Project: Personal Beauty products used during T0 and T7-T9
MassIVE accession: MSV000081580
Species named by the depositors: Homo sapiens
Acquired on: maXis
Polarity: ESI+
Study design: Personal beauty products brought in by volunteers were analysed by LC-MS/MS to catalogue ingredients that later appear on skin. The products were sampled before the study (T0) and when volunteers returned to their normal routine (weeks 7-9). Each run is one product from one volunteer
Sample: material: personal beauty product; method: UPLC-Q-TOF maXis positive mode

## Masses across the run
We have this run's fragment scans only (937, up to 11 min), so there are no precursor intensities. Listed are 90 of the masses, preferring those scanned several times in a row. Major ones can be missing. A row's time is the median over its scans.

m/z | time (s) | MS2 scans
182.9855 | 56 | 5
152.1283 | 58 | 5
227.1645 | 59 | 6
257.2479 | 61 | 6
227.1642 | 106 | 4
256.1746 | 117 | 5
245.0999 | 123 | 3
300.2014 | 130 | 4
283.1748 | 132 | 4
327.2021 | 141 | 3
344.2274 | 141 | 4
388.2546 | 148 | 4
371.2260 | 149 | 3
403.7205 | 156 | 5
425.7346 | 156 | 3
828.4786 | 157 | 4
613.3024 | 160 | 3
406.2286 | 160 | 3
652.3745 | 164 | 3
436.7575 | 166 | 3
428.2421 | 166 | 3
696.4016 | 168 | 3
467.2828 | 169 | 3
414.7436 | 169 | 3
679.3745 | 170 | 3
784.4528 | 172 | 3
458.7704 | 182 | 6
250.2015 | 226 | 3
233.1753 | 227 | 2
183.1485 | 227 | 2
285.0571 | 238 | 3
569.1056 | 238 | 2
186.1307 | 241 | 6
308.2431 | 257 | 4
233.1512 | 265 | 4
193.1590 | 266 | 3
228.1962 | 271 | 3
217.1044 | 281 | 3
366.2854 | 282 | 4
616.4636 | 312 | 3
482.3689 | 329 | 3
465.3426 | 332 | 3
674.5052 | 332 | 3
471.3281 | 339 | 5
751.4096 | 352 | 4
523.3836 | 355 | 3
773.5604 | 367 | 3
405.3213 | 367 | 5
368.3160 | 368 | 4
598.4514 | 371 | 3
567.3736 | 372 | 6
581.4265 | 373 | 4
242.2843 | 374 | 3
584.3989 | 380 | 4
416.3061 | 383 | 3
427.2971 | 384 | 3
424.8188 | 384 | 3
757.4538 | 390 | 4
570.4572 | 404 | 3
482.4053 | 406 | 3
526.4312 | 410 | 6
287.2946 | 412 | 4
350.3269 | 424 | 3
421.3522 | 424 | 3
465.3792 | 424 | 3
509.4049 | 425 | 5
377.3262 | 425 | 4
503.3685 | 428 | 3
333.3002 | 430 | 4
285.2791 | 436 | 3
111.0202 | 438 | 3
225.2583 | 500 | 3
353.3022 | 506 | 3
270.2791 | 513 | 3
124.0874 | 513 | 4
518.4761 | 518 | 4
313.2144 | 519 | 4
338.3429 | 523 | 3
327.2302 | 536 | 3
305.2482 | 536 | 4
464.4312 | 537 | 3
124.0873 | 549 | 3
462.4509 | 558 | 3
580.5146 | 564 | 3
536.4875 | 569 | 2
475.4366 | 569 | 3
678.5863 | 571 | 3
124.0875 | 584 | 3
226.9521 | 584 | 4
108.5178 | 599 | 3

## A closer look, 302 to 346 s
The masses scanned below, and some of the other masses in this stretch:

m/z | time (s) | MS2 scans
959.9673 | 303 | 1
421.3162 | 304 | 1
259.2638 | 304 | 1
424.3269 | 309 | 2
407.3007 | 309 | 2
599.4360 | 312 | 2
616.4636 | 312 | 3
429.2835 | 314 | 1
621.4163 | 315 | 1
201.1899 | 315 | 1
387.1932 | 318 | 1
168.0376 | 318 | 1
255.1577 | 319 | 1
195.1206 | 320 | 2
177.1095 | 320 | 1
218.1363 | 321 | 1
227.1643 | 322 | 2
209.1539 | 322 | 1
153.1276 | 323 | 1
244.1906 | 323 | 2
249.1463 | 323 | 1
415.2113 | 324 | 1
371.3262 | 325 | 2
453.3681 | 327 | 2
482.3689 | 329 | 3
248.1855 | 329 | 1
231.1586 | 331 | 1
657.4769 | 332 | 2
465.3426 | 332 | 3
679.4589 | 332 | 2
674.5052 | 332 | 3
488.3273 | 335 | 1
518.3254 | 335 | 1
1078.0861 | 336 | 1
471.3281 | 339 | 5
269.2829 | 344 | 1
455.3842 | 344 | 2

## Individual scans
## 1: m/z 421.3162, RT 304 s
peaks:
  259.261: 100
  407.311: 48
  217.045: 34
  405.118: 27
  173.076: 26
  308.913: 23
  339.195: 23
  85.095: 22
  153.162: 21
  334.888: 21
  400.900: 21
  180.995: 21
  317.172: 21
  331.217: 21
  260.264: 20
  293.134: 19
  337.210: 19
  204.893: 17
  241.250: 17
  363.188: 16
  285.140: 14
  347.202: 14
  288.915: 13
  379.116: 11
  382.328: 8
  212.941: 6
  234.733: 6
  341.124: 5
Tentative composition C22H45O7+. Much of the strong signal is not assigned to this ion.

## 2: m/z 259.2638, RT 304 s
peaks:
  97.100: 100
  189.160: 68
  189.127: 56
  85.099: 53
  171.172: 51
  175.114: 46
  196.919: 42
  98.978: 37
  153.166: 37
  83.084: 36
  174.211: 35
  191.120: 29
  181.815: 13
Unknown.

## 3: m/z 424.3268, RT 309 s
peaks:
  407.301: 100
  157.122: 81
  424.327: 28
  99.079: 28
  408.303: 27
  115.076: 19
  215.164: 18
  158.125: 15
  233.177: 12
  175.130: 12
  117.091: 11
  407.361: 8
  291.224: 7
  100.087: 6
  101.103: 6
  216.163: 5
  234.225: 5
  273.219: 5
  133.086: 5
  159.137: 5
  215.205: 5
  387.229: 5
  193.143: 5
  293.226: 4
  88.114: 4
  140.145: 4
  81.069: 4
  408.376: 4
C21H46NO7+; most likely C21H42O7 as [M+NH4]+. No structure assigned. Estimated probability 0.90.
Candidates for C21H42O7 [M+NH4]+, with the chance of each: 0.48 C=CCOCC(C)OCC(C)OCC(C)OCC(C)OCC(C)OCC(C)O; 0.03 1,5,9,13,17,21,25-heptaoxacyclooctacosane, C1COCCCOCCCOCCCOCCCOCCCOCCCOC1; 0.49 none of these
Peak assignments: m/z 81.069 C6H9+; m/z 99.079 C6H11O+; m/z 115.076 C6H11O2+; m/z 117.091 C6H13O2+; m/z 133.086 C6H13O3+; m/z 157.122 C9H17O2+; m/z 159.137 C9H19O2+; m/z 193.143 C9H21O4+; m/z 215.164 C12H23O3+; m/z 407.301 C21H43O7+; m/z 424.327 C21H46NO7+ (precursor)

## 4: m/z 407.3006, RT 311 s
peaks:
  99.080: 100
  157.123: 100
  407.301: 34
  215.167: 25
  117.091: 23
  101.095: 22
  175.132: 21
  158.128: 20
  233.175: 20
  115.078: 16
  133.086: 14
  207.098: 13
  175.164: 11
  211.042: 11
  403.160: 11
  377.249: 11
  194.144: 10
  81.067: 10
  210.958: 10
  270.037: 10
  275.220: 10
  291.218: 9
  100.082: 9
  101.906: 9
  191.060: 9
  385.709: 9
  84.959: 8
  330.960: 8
Elutes with scan 3, and together they fit one molecule, C21H42O7, as [M+NH4]+ there and [M+H]+ here. The ion is then C21H43O7+.
Candidates for C21H42O7 [M+H]+, with the chance of each: 0.45 C=CCOCC(C)OCC(C)OCC(C)OCC(C)OCC(C)OCC(C)O; 0.55 none of these
Peak assignments: m/z 99.080 C6H11O+; m/z 101.095 C6H13O+; m/z 117.091 C6H13O2+; m/z 133.086 C6H13O3+; m/z 157.123 C9H17O2+; m/z 175.132 C9H19O3+; m/z 233.175 C12H25O4+; m/z 275.220 C15H31O4+; m/z 291.218 C15H31O5+; m/z 407.301 C21H43O7+ (precursor)

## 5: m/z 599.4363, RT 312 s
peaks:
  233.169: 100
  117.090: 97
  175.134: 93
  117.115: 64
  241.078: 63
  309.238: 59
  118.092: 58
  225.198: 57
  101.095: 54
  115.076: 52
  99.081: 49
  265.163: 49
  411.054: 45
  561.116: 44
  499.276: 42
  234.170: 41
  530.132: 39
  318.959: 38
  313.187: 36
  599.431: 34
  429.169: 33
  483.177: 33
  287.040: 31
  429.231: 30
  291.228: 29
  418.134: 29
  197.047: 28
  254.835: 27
Tentative composition C30H63O11+. Much of the strong signal is not assigned to this ion.

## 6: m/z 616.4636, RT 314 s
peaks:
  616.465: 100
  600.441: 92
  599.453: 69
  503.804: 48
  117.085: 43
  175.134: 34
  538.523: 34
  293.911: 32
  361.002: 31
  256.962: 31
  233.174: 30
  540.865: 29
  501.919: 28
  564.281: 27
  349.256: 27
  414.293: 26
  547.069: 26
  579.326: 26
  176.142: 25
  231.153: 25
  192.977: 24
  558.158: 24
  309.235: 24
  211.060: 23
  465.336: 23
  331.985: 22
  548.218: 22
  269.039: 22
Tentative composition C30H66NO11+. This ion alone may not settle the call. Much of the strong signal is not assigned to this ion.

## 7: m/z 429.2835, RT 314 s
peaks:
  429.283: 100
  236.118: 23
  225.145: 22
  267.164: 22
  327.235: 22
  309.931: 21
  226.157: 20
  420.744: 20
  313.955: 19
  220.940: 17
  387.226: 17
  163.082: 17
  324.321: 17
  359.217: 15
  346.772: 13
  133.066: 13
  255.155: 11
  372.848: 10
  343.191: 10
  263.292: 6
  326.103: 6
Composition C21H42NaO7+; not identified further. This ion alone may not settle the call.

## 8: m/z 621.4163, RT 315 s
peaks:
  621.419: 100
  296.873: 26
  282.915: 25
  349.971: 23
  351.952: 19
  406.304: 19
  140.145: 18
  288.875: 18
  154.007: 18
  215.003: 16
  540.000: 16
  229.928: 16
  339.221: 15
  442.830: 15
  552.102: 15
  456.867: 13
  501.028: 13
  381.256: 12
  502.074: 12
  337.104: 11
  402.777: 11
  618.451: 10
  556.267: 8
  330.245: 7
Tentative composition C30H62NaO11+. This ion alone may not settle the call. Much of the strong signal is not assigned to this ion.

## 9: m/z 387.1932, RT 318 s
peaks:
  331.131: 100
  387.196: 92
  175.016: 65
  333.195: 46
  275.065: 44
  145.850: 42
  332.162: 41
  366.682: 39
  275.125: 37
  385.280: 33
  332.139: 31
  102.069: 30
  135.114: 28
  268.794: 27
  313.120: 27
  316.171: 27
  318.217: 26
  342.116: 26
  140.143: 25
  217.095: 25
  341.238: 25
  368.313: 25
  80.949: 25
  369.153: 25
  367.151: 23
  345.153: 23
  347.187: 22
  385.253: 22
Neutral losses: C4H8 to 331.131. Low-mass fragments fit 140.143 C9H18N+.

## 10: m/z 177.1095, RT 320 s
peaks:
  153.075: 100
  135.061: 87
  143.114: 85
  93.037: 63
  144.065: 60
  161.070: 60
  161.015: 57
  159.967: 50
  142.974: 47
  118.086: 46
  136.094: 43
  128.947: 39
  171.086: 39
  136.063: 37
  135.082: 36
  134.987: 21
Neutral losses: C3H6 to 135.061. Low-mass fragments fit 118.086 C5H12NO2+.

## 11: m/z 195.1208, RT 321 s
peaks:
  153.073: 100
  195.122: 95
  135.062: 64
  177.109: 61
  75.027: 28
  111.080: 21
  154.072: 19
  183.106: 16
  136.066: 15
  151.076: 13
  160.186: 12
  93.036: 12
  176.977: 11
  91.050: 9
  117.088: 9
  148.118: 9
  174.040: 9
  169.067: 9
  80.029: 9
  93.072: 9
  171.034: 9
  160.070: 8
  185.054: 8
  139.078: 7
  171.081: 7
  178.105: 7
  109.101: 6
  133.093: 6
Neutral losses: H2O to 177.109, C3H6 to 153.073. Low-mass fragments fit 109.101 C8H13+.

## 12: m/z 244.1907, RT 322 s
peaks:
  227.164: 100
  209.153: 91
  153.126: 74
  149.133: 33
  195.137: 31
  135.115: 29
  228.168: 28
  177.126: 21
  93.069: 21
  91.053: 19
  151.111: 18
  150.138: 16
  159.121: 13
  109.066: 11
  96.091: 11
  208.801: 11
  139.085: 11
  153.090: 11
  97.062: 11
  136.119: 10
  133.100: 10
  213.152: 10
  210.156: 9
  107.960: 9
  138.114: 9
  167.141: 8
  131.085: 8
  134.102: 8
Composition C13H26NO3+; not identified further. Estimated probability 0.97.
Candidates for C13H22O3 [M+NH4]+, with the chance of each: 0.24 Methyl dihydrojasmonate, CCCCCC1C(=O)CCC1CC(=O)OC; 0.76 none of these
Peak assignments: m/z 91.053 C7H7+; m/z 93.069 C7H9+; m/z 109.066 C7H9O+; m/z 131.085 C10H11+; m/z 133.100 C10H13+; m/z 149.133 C11H17+; m/z 151.111 C10H15O+; m/z 153.126 C10H17O+; m/z 177.126 C12H17O+; m/z 195.137 C12H19O2+; m/z 209.153 C13H21O2+; m/z 227.164 C13H23O3+

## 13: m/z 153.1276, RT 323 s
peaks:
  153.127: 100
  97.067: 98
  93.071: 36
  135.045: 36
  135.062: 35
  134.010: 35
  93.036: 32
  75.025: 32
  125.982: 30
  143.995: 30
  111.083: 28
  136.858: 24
Composition C10H17O+; not identified further. A better scan would help confirm this. Much of the strong signal is not assigned to this ion.

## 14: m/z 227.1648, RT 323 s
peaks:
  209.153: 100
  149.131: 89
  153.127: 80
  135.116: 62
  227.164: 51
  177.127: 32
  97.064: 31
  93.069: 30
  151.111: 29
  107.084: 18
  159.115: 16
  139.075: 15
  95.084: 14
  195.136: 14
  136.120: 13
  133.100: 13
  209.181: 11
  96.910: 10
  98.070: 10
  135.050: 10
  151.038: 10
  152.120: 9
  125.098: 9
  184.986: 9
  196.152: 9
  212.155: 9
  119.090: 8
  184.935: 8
Composition C13H23O3+; not identified further. Estimated probability 1.00.
Peak assignments: m/z 93.069 C7H9+; m/z 97.064 C6H9O+; m/z 133.100 C10H13+; m/z 135.116 C10H15+; m/z 139.075 C8H11O2+; m/z 149.131 C11H17+; m/z 151.111 C10H15O+; m/z 153.127 C10H17O+; m/z 177.127 C12H17O+; m/z 195.136 C12H19O2+; m/z 209.153 C13H21O2+; m/z 227.164 C13H23O3+ (precursor)

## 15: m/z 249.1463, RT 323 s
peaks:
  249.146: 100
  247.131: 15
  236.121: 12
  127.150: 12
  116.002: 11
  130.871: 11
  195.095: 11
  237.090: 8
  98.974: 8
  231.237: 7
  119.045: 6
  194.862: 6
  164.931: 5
Composition C13H22NaO3+; not identified further. This ion alone may not settle the call.

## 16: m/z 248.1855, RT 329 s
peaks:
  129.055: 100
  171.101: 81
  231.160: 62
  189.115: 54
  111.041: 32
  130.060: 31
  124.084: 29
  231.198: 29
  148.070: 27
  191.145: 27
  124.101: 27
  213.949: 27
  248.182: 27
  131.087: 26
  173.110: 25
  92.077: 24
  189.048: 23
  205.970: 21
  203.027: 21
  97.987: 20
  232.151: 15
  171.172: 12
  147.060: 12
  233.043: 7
Composition C12H26NO4+; not identified further. Much of the strong signal is not assigned to this ion.

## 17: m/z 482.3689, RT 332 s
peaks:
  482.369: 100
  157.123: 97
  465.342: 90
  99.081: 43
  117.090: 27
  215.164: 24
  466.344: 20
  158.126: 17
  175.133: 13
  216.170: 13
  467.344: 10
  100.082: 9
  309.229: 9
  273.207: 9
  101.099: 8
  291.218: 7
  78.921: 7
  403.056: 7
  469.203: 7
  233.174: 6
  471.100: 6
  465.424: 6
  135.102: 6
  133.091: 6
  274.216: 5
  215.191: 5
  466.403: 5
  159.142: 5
C24H52NO8+; most likely C24H48O8 as [M+NH4]+. No structure assigned. Estimated probability 0.95.
Candidates for C24H48O8 [M+NH4]+, with the chance of each: 0.10 CCC(C)(C)C(=O)OCCCOCCCOCCCOCCCOCCCOCCCO; 0.09 C=CCOCC(C)OCC(C)OCC(C)OCC(C)OCC(C)OCC(C)OCC(C)O (in silico); 0.81 none of these
Peak assignments: m/z 99.081 C6H11O+; m/z 117.090 C6H13O2+; m/z 135.102 C6H15O3+; m/z 157.123 C9H17O2+; m/z 175.133 C9H19O3+; m/z 215.164 C12H23O3+; m/z 233.174 C12H25O4+; m/z 291.218 C15H31O5+; m/z 309.229 C15H33O6+; m/z 465.342 C24H49O8+; m/z 482.369 C24H52NO8+ (precursor)

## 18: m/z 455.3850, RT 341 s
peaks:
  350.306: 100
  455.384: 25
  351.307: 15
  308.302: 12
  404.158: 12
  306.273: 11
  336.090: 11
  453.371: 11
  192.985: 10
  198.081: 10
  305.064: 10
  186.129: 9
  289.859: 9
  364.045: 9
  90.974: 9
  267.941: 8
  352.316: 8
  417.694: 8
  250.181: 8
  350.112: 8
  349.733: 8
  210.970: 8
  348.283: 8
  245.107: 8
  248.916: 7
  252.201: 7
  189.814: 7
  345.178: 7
Tentative formulas, best first: C26H51N2O4+ 0.10.

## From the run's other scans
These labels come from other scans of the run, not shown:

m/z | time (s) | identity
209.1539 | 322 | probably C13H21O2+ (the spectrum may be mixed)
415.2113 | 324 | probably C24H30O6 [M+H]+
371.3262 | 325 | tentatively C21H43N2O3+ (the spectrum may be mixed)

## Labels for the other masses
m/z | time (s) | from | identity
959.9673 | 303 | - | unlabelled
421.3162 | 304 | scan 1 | tentatively C22H45O7+ (the spectrum may be mixed)
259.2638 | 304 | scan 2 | unlabelled
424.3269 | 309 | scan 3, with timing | probably [M+NH4]+ of the molecule that gives 407.3007 (C21H42O7)
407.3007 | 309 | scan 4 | probably C21H42O7 [M+H]+
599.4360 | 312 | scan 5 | tentatively C30H63O11+ (the spectrum may be mixed)
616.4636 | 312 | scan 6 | tentatively C30H66NO11+ (the spectrum may be mixed)
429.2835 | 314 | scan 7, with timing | probably [M+Na]+ of the molecule that gives 407.3007 (C21H42O7)
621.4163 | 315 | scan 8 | tentatively C30H62NaO11+ (the spectrum may be mixed)
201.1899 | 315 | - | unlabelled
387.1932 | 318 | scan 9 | unlabelled
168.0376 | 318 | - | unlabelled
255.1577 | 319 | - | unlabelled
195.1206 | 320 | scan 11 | unlabelled
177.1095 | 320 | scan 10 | unlabelled
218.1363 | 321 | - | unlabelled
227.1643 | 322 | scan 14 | C13H23O3+
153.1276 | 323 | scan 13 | probably C10H17O+ (the spectrum may be mixed)
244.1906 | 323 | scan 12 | C13H26NO3+
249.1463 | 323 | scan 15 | probably C13H22NaO3+
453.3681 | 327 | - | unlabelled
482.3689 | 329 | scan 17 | probably C24H48O8 [M+NH4]+
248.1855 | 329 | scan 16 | probably C12H26NO4+ (the spectrum may be mixed)
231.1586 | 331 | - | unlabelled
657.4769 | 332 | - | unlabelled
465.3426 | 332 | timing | probably [M+H]+ of the molecule that gives 482.3689 (C24H48O8)
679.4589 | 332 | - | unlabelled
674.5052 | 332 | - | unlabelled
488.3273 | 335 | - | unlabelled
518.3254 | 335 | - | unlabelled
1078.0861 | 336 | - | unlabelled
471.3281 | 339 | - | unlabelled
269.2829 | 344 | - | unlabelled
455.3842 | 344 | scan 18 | unlabelled

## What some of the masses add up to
- At 309 s, 3 masses probably come from one molecule, C21H42O7: 407.3007 [M+H]+, 429.2835 [M+Na]+ and 424.3269 [M+NH4]+.
- At 329 s, 2 masses probably come from one molecule, C24H48O8: 482.3689 [M+NH4]+ and 465.3426 [M+H]+.